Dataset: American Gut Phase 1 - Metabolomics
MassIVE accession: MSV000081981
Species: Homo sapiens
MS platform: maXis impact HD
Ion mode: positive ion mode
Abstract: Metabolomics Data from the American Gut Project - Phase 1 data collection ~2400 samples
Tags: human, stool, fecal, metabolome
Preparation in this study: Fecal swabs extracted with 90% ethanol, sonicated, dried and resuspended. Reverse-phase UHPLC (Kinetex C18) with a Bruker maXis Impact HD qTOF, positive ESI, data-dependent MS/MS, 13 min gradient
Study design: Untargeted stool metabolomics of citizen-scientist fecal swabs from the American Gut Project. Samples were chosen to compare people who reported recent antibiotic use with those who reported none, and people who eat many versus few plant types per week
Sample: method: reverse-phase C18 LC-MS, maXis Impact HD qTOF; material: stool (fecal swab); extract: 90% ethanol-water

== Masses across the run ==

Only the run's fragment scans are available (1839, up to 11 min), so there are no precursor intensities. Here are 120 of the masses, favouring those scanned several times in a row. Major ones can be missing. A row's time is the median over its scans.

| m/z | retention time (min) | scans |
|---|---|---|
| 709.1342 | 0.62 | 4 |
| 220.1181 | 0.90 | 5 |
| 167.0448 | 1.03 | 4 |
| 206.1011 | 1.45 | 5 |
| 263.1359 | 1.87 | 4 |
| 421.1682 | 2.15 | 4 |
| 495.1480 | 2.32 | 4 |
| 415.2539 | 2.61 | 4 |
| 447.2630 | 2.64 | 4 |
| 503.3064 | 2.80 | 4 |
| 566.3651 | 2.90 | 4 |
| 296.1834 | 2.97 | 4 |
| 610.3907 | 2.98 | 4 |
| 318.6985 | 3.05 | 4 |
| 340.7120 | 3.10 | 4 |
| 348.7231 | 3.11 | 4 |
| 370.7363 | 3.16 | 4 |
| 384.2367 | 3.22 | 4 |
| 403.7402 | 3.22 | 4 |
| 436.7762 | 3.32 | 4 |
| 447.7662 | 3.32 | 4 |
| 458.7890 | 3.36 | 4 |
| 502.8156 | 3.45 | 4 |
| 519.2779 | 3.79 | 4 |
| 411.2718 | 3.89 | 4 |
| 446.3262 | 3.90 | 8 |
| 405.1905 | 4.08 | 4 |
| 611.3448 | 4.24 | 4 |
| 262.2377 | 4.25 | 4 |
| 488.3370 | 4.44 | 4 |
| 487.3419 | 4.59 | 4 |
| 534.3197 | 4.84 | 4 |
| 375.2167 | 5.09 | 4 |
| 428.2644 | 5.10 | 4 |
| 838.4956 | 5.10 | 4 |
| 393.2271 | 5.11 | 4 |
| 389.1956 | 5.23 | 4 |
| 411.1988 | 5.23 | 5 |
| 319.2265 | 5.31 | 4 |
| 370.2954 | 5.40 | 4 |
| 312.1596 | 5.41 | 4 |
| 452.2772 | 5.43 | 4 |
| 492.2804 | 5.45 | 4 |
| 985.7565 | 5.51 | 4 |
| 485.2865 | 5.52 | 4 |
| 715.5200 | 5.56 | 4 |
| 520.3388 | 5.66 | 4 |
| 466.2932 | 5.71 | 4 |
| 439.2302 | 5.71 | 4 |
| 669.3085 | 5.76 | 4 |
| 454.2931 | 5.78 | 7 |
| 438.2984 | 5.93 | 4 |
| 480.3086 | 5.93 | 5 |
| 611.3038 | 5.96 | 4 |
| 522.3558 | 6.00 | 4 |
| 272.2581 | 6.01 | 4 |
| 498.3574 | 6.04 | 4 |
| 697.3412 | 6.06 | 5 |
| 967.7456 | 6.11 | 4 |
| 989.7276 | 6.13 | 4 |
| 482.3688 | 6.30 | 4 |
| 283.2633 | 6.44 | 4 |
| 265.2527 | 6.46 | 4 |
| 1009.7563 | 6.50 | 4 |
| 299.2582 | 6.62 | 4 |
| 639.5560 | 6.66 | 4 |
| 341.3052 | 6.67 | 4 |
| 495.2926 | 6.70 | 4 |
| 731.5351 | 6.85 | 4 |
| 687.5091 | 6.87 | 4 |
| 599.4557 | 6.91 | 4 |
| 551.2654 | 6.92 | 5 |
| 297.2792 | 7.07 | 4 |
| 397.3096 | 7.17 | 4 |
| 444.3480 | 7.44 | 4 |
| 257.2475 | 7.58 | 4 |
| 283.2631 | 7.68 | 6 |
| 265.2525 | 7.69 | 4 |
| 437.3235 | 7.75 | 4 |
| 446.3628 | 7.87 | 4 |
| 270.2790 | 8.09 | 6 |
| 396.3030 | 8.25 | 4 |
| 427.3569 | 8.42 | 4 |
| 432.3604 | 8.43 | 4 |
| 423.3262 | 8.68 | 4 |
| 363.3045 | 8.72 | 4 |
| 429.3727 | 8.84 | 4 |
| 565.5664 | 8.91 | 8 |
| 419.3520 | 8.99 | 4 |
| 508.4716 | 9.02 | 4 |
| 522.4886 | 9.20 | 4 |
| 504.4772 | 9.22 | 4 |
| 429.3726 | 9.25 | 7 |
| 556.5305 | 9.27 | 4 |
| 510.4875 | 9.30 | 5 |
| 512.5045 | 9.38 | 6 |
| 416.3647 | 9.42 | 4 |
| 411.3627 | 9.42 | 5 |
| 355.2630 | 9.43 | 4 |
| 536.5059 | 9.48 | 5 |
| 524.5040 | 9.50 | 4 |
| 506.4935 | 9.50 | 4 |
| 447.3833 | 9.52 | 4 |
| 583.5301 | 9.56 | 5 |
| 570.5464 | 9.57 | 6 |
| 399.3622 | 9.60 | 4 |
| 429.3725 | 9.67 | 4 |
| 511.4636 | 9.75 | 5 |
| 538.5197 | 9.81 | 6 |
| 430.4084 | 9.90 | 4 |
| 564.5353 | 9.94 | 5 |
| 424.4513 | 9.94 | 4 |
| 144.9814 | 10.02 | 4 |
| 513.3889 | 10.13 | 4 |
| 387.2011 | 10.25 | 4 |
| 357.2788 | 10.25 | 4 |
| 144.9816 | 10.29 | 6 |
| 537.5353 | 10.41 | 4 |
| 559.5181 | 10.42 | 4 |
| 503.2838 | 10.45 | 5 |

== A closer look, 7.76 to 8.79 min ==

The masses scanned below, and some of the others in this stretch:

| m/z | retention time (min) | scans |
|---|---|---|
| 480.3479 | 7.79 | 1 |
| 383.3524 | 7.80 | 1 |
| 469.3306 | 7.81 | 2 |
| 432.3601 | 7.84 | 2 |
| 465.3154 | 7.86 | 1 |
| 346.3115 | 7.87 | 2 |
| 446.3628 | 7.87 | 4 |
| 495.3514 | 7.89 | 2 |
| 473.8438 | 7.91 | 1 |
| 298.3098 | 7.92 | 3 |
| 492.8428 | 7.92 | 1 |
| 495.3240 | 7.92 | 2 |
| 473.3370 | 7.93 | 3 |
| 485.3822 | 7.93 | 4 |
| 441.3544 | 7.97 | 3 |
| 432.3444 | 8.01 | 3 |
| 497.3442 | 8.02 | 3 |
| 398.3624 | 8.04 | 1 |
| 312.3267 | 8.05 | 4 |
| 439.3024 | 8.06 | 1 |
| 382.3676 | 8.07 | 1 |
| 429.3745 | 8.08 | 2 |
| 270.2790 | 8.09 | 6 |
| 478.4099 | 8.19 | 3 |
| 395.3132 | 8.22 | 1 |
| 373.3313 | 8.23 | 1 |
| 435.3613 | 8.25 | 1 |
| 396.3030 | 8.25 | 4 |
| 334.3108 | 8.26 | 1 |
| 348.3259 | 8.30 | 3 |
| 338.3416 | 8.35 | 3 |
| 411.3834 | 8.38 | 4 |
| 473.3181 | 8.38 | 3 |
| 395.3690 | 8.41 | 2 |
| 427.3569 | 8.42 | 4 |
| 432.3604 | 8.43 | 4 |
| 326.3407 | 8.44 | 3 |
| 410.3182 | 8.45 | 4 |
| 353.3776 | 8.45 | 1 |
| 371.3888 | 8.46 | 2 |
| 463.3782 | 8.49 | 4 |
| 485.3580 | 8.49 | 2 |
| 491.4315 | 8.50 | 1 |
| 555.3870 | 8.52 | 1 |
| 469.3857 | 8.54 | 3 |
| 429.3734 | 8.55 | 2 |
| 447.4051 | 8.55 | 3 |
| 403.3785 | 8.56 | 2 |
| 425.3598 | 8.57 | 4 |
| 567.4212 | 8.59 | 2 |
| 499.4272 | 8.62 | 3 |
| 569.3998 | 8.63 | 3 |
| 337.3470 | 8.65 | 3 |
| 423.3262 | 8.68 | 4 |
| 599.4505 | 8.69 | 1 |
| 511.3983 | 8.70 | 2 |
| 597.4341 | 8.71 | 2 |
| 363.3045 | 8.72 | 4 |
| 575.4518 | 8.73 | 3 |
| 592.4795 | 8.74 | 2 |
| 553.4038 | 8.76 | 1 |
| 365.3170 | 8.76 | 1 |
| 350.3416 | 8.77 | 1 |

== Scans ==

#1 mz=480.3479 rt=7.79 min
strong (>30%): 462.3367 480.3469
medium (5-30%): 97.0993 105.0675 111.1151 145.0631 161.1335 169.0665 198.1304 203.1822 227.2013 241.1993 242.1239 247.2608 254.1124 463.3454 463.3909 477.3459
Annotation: Best ion formula, uncertain: C31H46NO3+.

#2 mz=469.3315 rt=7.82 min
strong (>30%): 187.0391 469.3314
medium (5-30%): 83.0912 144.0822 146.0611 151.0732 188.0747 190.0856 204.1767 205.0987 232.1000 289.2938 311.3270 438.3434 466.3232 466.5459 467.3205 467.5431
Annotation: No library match. No confident formula.

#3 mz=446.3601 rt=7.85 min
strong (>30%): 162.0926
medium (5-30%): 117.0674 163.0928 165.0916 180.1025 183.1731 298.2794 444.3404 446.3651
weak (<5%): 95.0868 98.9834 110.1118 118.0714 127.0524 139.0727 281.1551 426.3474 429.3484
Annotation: Ion formula C28H48NO3+; adduct and structure open. This scan alone may not settle the call.

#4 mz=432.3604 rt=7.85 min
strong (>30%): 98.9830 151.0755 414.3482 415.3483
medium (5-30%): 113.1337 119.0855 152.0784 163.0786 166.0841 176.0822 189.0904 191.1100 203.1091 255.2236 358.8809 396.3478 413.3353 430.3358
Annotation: Best ion formula, uncertain: C26H46N3O2+. This scan alone may not settle the call.
Peak formulas, by exact mass:
  m/z 119.0855 C9H11+
  m/z 151.0755 C9H11O2+
  m/z 176.0822 C9H10N3O+
  m/z 189.0904 C12H13O2+
  m/z 414.3482 C26H44N3O+ (loss of H2O)

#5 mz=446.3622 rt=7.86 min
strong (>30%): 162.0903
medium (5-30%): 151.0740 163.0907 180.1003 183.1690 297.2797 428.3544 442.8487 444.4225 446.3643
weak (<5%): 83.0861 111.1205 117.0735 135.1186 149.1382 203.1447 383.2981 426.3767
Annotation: Ion formula C28H48NO3+; adduct and structure open.
Peak formulas, by exact mass:
  m/z 83.0861 C6H11+
  m/z 162.0903 C10H12NO+
  m/z 297.2797 C19H37O2+
  m/z 428.3544 C28H46NO2+ (loss of H2O)
  m/z 446.3643 precursor

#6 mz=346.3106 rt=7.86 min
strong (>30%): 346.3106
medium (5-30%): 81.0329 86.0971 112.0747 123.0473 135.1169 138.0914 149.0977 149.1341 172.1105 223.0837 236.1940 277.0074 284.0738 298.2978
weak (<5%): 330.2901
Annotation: Best ion formula, uncertain: C23H40NO+. This scan alone may not settle the call.

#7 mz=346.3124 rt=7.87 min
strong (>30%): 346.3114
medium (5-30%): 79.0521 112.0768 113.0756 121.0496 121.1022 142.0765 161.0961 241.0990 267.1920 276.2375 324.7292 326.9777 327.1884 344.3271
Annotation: Best ion formula, uncertain: C23H40NO+. This scan alone may not settle the call.

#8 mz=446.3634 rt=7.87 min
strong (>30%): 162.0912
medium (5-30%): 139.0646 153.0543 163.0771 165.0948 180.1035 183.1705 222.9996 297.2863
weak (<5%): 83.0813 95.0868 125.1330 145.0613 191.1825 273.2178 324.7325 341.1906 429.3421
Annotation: Likely formula C28H47NO3 ([M+H]+, ion C28H48NO3+).
Peak formulas, by exact mass:
  m/z 153.0543 C8H9O3+
  m/z 162.0912 C10H12NO+

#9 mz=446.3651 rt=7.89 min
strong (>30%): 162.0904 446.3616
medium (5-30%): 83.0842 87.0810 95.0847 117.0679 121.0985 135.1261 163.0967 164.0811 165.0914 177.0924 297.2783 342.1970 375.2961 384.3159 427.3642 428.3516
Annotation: Likely formula C28H47NO3 ([M+H]+, ion C28H48NO3+). This scan alone may not settle the call.
Peak formulas, by exact mass:
  m/z 87.0810 C5H11O+
  m/z 95.0847 C7H11+
  m/z 162.0904 C10H12NO+
  m/z 165.0914 C10H13O2+
  m/z 297.2783 C19H37O2+
  m/z 428.3516 C28H46NO2+ (loss of H2O)
  m/z 446.3616 precursor

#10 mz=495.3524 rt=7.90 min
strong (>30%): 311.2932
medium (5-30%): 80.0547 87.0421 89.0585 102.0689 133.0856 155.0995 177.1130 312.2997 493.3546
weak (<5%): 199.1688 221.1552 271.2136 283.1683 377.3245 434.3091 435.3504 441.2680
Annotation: Best ion formula, uncertain: C24H52N2O6P+. This scan alone may not settle the call.
Peak formulas, by exact mass:
  m/z 283.1683 C12H28O5P+
  m/z 311.2932 C20H39O2+

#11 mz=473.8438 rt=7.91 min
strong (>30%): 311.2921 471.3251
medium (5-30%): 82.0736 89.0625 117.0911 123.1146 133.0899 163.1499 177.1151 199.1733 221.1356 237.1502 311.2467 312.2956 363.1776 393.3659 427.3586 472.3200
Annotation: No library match. No confident formula. Low-mass fragments fit 117.0911 C6H13O2+.

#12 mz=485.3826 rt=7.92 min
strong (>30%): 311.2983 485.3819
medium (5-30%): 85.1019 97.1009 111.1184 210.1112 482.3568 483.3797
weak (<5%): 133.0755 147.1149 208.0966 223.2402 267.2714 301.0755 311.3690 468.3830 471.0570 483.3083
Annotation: Best ion formula, uncertain: C28H53O6+. This scan alone may not settle the call.

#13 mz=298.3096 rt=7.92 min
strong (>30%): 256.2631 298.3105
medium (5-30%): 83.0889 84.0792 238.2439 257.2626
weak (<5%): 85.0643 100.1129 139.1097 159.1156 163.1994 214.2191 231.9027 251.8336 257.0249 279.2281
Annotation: Likely formula C19H39NO ([M+H]+, ion C19H40NO+). This scan alone may not settle the call.
Peak formulas, by exact mass:
  m/z 85.0643 C5H9O+
  m/z 256.2631 C16H34NO+ (loss of C3H6)
  m/z 298.3105 precursor

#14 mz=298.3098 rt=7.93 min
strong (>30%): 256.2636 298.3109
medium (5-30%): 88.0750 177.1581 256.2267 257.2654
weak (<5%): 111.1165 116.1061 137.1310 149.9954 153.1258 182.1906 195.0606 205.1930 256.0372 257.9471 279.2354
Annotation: Likely formula C19H39NO ([M+H]+, ion C19H40NO+).
Peak formulas, by exact mass:
  m/z 88.0750 C4H10NO+
  m/z 111.1165 C8H15+
  m/z 256.2636 C16H34NO+ (loss of C3H6)
  m/z 298.3109 precursor

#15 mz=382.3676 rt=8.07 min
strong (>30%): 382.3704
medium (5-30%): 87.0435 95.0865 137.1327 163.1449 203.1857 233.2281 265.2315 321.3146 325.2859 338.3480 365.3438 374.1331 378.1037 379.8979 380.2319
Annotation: Best ion formula, uncertain: C24H48NO2+. This scan alone may not settle the call.

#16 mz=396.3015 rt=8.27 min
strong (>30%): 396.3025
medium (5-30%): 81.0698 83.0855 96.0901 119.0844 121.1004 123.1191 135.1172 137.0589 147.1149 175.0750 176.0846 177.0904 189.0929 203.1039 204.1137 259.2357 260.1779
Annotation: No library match. No confident formula. Low-mass fragments fit 135.1172 C10H15+, 121.1004 C9H13+, 83.0855 C6H11+, 81.0698 C6H9+.

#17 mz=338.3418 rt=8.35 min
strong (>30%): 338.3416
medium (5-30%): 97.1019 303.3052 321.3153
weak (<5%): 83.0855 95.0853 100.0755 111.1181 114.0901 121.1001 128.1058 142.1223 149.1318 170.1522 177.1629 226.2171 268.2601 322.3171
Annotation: Likely formula C22H43NO ([M+H]+, ion C22H44NO+).
Peak formulas, by exact mass:
  m/z 83.0855 C6H11+
  m/z 95.0853 C7H11+
  m/z 97.1019 C7H13+
  m/z 100.0755 C5H10NO+
  m/z 142.1223 C8H16NO+
  m/z 149.1318 C11H17+
  m/z 177.1629 C13H21+
  m/z 226.2171 C14H28NO+
  m/z 303.3052 C22H39+ (loss of H2O + NH3)
  m/z 321.3153 C22H41O+ (loss of NH3)
  m/z 338.3416 precursor

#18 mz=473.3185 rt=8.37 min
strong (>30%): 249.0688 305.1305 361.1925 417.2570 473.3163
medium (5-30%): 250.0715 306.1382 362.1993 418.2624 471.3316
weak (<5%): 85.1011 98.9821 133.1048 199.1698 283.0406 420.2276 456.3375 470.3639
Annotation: Likely formula C29H45O3P ([M+H]+, ion C29H46O3P+). Likely class: Benzene and substituted derivatives.
Possible structures for C29H45O3P [M+H]+ (probability):
  CC(C)(C)c1ccc(OP(C)(=O)Oc2ccc(C(C)(C)C)cc2C(C)(C)C)c(C(C)(C)C)c1 (0.25)
  bis(2,4-ditert-butylphenyl) methyl phosphite, COP(Oc1ccc(C(C)(C)C)cc1C(C)(C)C)Oc1ccc(C(C)(C)C)cc1C(C)(C)C (0.14)
  Cc1cc(C(C)(C)C)c(OP(O)Oc2ccc(C(C)(C)C)cc2C(C)(C)C)c(C(C)(C)C)c1 (0.11)
  not listed (0.50)
Peak formulas, by exact mass:
  m/z 305.1305 C17H22O3P+
  m/z 361.1925 C21H30O3P+
  m/z 362.1993 C21H31O3P+•
  m/z 417.2570 C25H38O3P+ (loss of C4H8)
  m/z 473.3163 precursor

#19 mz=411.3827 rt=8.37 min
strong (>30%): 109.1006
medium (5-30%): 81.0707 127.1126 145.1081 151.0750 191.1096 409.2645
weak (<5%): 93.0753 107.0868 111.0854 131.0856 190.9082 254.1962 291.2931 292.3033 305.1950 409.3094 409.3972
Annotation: Ion formula C26H51O3+; adduct and structure open.
Possible structures for C26H50O3 [M+H]+ (probability):
  4-(oxolan-2-yl)butan-2-yl octadecanoate, CCCCCCCCCCCCCCCCCC(=O)OC(C)CCC1CCCO1 (0.19)
  6-(oxiran-2-yl)hexyl octadecanoate, CCCCCCCCCCCCCCCCCC(=O)OCCCCCCC1CO1 (0.12)
  octyl (Z,12R)-12-hydroxyoctadec-9-enoate, CCCCCCCCOC(=O)CCCCCCCC=CCC(O)CCCCCC (0.08)
  not listed (0.61)
Peak formulas, by exact mass:
  m/z 81.0707 C6H9+
  m/z 109.1006 C8H13+
  m/z 127.1126 C8H15O+

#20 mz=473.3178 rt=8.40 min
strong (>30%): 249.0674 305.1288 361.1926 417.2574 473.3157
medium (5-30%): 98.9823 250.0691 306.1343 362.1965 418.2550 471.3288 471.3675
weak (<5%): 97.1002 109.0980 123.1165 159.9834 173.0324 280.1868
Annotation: Likely formula C29H45O3P ([M+H]+, ion C29H46O3P+).
Possible structures for C29H45O3P [M+H]+ (probability):
  CC(C)(C)c1ccc(OP(C)(=O)Oc2ccc(C(C)(C)C)cc2C(C)(C)C)c(C(C)(C)C)c1 (0.25)
  bis(2,4-ditert-butylphenyl) methyl phosphite, COP(Oc1ccc(C(C)(C)C)cc1C(C)(C)C)Oc1ccc(C(C)(C)C)cc1C(C)(C)C (0.14)
  Cc1cc(C(C)(C)C)c(OP(O)Oc2ccc(C(C)(C)C)cc2C(C)(C)C)c(C(C)(C)C)c1 (0.11)
  not listed (0.50)
Peak formulas, by exact mass:
  m/z 249.0674 C13H14O3P+
  m/z 305.1288 C17H22O3P+
  m/z 361.1926 C21H30O3P+
  m/z 417.2574 C25H38O3P+ (loss of C4H8)
  m/z 473.3157 precursor

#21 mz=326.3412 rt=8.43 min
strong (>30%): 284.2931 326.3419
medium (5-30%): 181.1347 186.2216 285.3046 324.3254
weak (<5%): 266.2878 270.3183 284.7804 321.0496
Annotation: Likely formula C21H43NO ([M+H]+, ion C21H44NO+).
Possible structures for C21H43NO [M+H]+ (probability):
  N-propan-2-yloctadecanamide, CCCCCCCCCCCCCCCCCC(=O)NC(C)C (0.33)
  16-methyl-N-propan-2-ylheptadecanamide, CC(C)CCCCCCCCCCCCCCC(=O)NC(C)C (0.03)
  not listed (0.64)
Peak formulas, by exact mass:
  m/z 186.2216 C12H28N+
  m/z 284.2931 C18H38NO+ (loss of C3H6)
  m/z 326.3419 precursor

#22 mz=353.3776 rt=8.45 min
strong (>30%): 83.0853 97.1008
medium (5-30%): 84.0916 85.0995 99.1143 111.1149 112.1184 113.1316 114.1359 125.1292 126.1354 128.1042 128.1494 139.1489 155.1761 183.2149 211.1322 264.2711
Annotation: Best ion formula, uncertain: C24H49O+.
Peak formulas, by exact mass:
  m/z 83.0853 C6H11+
  m/z 97.1008 C7H13+
  m/z 113.1316 C8H17+
  m/z 139.1489 C10H19+

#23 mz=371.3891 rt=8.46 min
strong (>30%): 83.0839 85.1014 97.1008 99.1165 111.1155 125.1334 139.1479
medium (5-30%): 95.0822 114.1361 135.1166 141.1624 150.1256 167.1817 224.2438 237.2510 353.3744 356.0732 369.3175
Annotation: Best ion formula, uncertain: C24H51O2+. Another ion of the same compound would help confirm this.

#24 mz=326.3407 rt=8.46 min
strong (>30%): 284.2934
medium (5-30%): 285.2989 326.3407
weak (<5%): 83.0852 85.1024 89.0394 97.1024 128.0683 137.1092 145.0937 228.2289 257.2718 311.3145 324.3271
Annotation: Likely formula C21H43NO ([M+H]+, ion C21H44NO+).
Possible structures for C21H43NO [M+H]+ (probability):
  N-propan-2-yloctadecanamide, CCCCCCCCCCCCCCCCCC(=O)NC(C)C (0.33)
  16-methyl-N-propan-2-ylheptadecanamide, CC(C)CCCCCCCCCCCCCCC(=O)NC(C)C (0.03)
  not listed (0.64)
Peak formulas, by exact mass:
  m/z 284.2934 C18H38NO+ (loss of C3H6)
  m/z 326.3407 precursor

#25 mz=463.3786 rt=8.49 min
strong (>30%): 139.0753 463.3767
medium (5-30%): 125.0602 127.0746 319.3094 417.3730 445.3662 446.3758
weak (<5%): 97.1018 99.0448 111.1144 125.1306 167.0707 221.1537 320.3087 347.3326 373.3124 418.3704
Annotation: Best ion formula, uncertain: C29H51O4+.
Peak formulas, by exact mass:
  m/z 97.1018 C7H13+
  m/z 99.0448 C5H7O2+
  m/z 125.0602 C7H9O2+
  m/z 127.0746 C7H11O2+
  m/z 139.0753 C8H11O2+
  m/z 167.0707 C9H11O3+
  m/z 221.1537 C14H21O2+
  m/z 347.3326 C24H43O+
  m/z 417.3730 C28H49O2+ (loss of CH2O2)
  m/z 445.3662 C29H49O3+ (loss of H2O)
  m/z 446.3758 C29H50O3+•
  m/z 463.3767 precursor

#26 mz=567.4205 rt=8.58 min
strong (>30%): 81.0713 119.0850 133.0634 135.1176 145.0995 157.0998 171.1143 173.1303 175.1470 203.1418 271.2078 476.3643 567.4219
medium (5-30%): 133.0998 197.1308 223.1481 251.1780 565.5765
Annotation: Ion formula C40H55O2+; adduct and structure open.

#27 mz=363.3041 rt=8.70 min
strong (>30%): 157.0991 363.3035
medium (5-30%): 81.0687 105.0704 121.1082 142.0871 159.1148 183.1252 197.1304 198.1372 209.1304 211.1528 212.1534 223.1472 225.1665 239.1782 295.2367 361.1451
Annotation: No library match. No confident formula. Low-mass fragments fit 142.0871 C7H12NO2+, 105.0704 C8H9+.

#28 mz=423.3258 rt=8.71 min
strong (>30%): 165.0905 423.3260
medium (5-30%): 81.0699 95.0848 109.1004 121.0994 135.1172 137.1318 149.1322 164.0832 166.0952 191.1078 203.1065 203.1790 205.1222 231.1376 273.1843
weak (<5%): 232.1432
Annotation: Ion formula C29H43O2+; adduct and structure open.
Peak formulas, by exact mass:
  m/z 81.0699 C6H9+
  m/z 95.0848 C7H11+
  m/z 109.1004 C8H13+
  m/z 135.1172 C10H15+
  m/z 137.1318 C10H17+
  m/z 149.1322 C11H17+
  m/z 165.0905 C10H13O2+
  m/z 203.1065 C13H15O2+
  m/z 203.1790 C15H23+
  m/z 205.1222 C13H17O2+
  m/z 231.1376 C15H19O2+
  m/z 273.1843 C18H25O2+
  m/z 423.3260 precursor

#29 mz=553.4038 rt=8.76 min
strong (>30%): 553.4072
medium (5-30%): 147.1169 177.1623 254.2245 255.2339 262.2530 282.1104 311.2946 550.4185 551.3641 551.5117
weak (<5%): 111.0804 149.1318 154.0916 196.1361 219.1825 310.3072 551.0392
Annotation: Best ion formula, uncertain: C30H58NaO7+. This scan alone may not settle the call.

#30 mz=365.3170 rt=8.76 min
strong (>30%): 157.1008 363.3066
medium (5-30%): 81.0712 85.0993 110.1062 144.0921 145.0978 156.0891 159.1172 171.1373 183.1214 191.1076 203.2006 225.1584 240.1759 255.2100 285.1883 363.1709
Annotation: Best ion formula, uncertain: C25H42Na+. Another ion of the same compound would help confirm this. Some main peaks are unassigned, so the spectrum may be mixed.

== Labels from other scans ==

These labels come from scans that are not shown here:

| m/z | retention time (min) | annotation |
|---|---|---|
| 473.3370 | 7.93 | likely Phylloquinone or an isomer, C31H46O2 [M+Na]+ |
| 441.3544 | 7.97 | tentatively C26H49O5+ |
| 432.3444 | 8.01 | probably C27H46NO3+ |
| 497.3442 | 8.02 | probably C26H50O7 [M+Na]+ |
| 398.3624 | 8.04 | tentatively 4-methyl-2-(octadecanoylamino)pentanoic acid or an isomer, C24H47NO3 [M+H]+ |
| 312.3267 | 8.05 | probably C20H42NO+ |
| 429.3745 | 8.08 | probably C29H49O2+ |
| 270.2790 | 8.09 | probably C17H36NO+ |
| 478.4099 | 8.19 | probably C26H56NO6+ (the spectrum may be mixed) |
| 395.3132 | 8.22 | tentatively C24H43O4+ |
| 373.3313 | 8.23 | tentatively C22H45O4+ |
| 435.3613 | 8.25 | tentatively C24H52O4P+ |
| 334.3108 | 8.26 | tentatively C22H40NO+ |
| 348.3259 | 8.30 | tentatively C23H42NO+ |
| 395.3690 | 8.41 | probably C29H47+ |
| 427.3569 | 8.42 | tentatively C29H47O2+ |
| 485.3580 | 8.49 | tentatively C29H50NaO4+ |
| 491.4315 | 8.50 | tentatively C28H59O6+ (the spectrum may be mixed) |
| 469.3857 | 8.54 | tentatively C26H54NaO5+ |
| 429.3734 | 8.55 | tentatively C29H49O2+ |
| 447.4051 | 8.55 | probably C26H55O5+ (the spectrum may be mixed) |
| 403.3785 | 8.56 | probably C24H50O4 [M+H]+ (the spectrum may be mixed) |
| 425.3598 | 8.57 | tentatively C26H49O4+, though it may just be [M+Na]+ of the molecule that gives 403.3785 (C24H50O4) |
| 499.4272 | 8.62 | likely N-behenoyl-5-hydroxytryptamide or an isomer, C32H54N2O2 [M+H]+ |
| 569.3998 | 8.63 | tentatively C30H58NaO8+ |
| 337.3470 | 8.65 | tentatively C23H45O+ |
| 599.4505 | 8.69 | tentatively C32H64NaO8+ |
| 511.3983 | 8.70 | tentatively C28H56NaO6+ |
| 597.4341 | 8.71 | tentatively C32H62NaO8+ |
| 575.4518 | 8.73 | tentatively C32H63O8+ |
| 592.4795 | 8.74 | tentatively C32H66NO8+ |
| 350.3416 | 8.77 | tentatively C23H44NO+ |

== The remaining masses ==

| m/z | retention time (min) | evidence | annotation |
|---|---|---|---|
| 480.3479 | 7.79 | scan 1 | tentatively C31H46NO3+ |
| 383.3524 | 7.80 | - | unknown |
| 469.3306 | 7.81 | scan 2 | unknown |
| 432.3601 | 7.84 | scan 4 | tentatively C26H46N3O2+ |
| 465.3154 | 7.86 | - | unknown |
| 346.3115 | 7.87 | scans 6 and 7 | tentatively C23H40NO+ |
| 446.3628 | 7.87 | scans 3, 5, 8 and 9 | probably C28H47NO3 [M+H]+ |
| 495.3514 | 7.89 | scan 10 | tentatively C24H52N2O6P+ |
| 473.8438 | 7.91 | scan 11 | unknown |
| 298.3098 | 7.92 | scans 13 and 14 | probably C19H39NO [M+H]+ |
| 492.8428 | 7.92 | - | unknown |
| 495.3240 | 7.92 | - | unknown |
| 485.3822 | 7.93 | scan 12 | tentatively C28H53O6+ |
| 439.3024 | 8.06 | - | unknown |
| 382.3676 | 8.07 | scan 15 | tentatively C24H48NO2+ |
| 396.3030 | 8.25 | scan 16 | unknown |
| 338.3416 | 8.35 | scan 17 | probably C22H43NO [M+H]+ |
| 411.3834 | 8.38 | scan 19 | C26H51O3+ |
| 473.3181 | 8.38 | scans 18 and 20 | probably C29H45O3P [M+H]+ |
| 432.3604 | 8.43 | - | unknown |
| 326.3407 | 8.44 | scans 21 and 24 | probably C21H43NO [M+H]+ |
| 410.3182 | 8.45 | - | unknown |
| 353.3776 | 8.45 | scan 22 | tentatively C24H49O+ |
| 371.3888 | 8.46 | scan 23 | tentatively C24H51O2+ |
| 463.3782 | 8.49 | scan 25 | tentatively C29H51O4+ |
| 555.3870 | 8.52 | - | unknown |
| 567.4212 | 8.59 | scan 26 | probably C40H55O2+ |
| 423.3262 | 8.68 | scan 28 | C29H43O2+ |
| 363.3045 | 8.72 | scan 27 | unknown |
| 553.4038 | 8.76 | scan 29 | tentatively C30H58NaO7+ |
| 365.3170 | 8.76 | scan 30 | tentatively C25H42Na+ (the spectrum may be mixed) |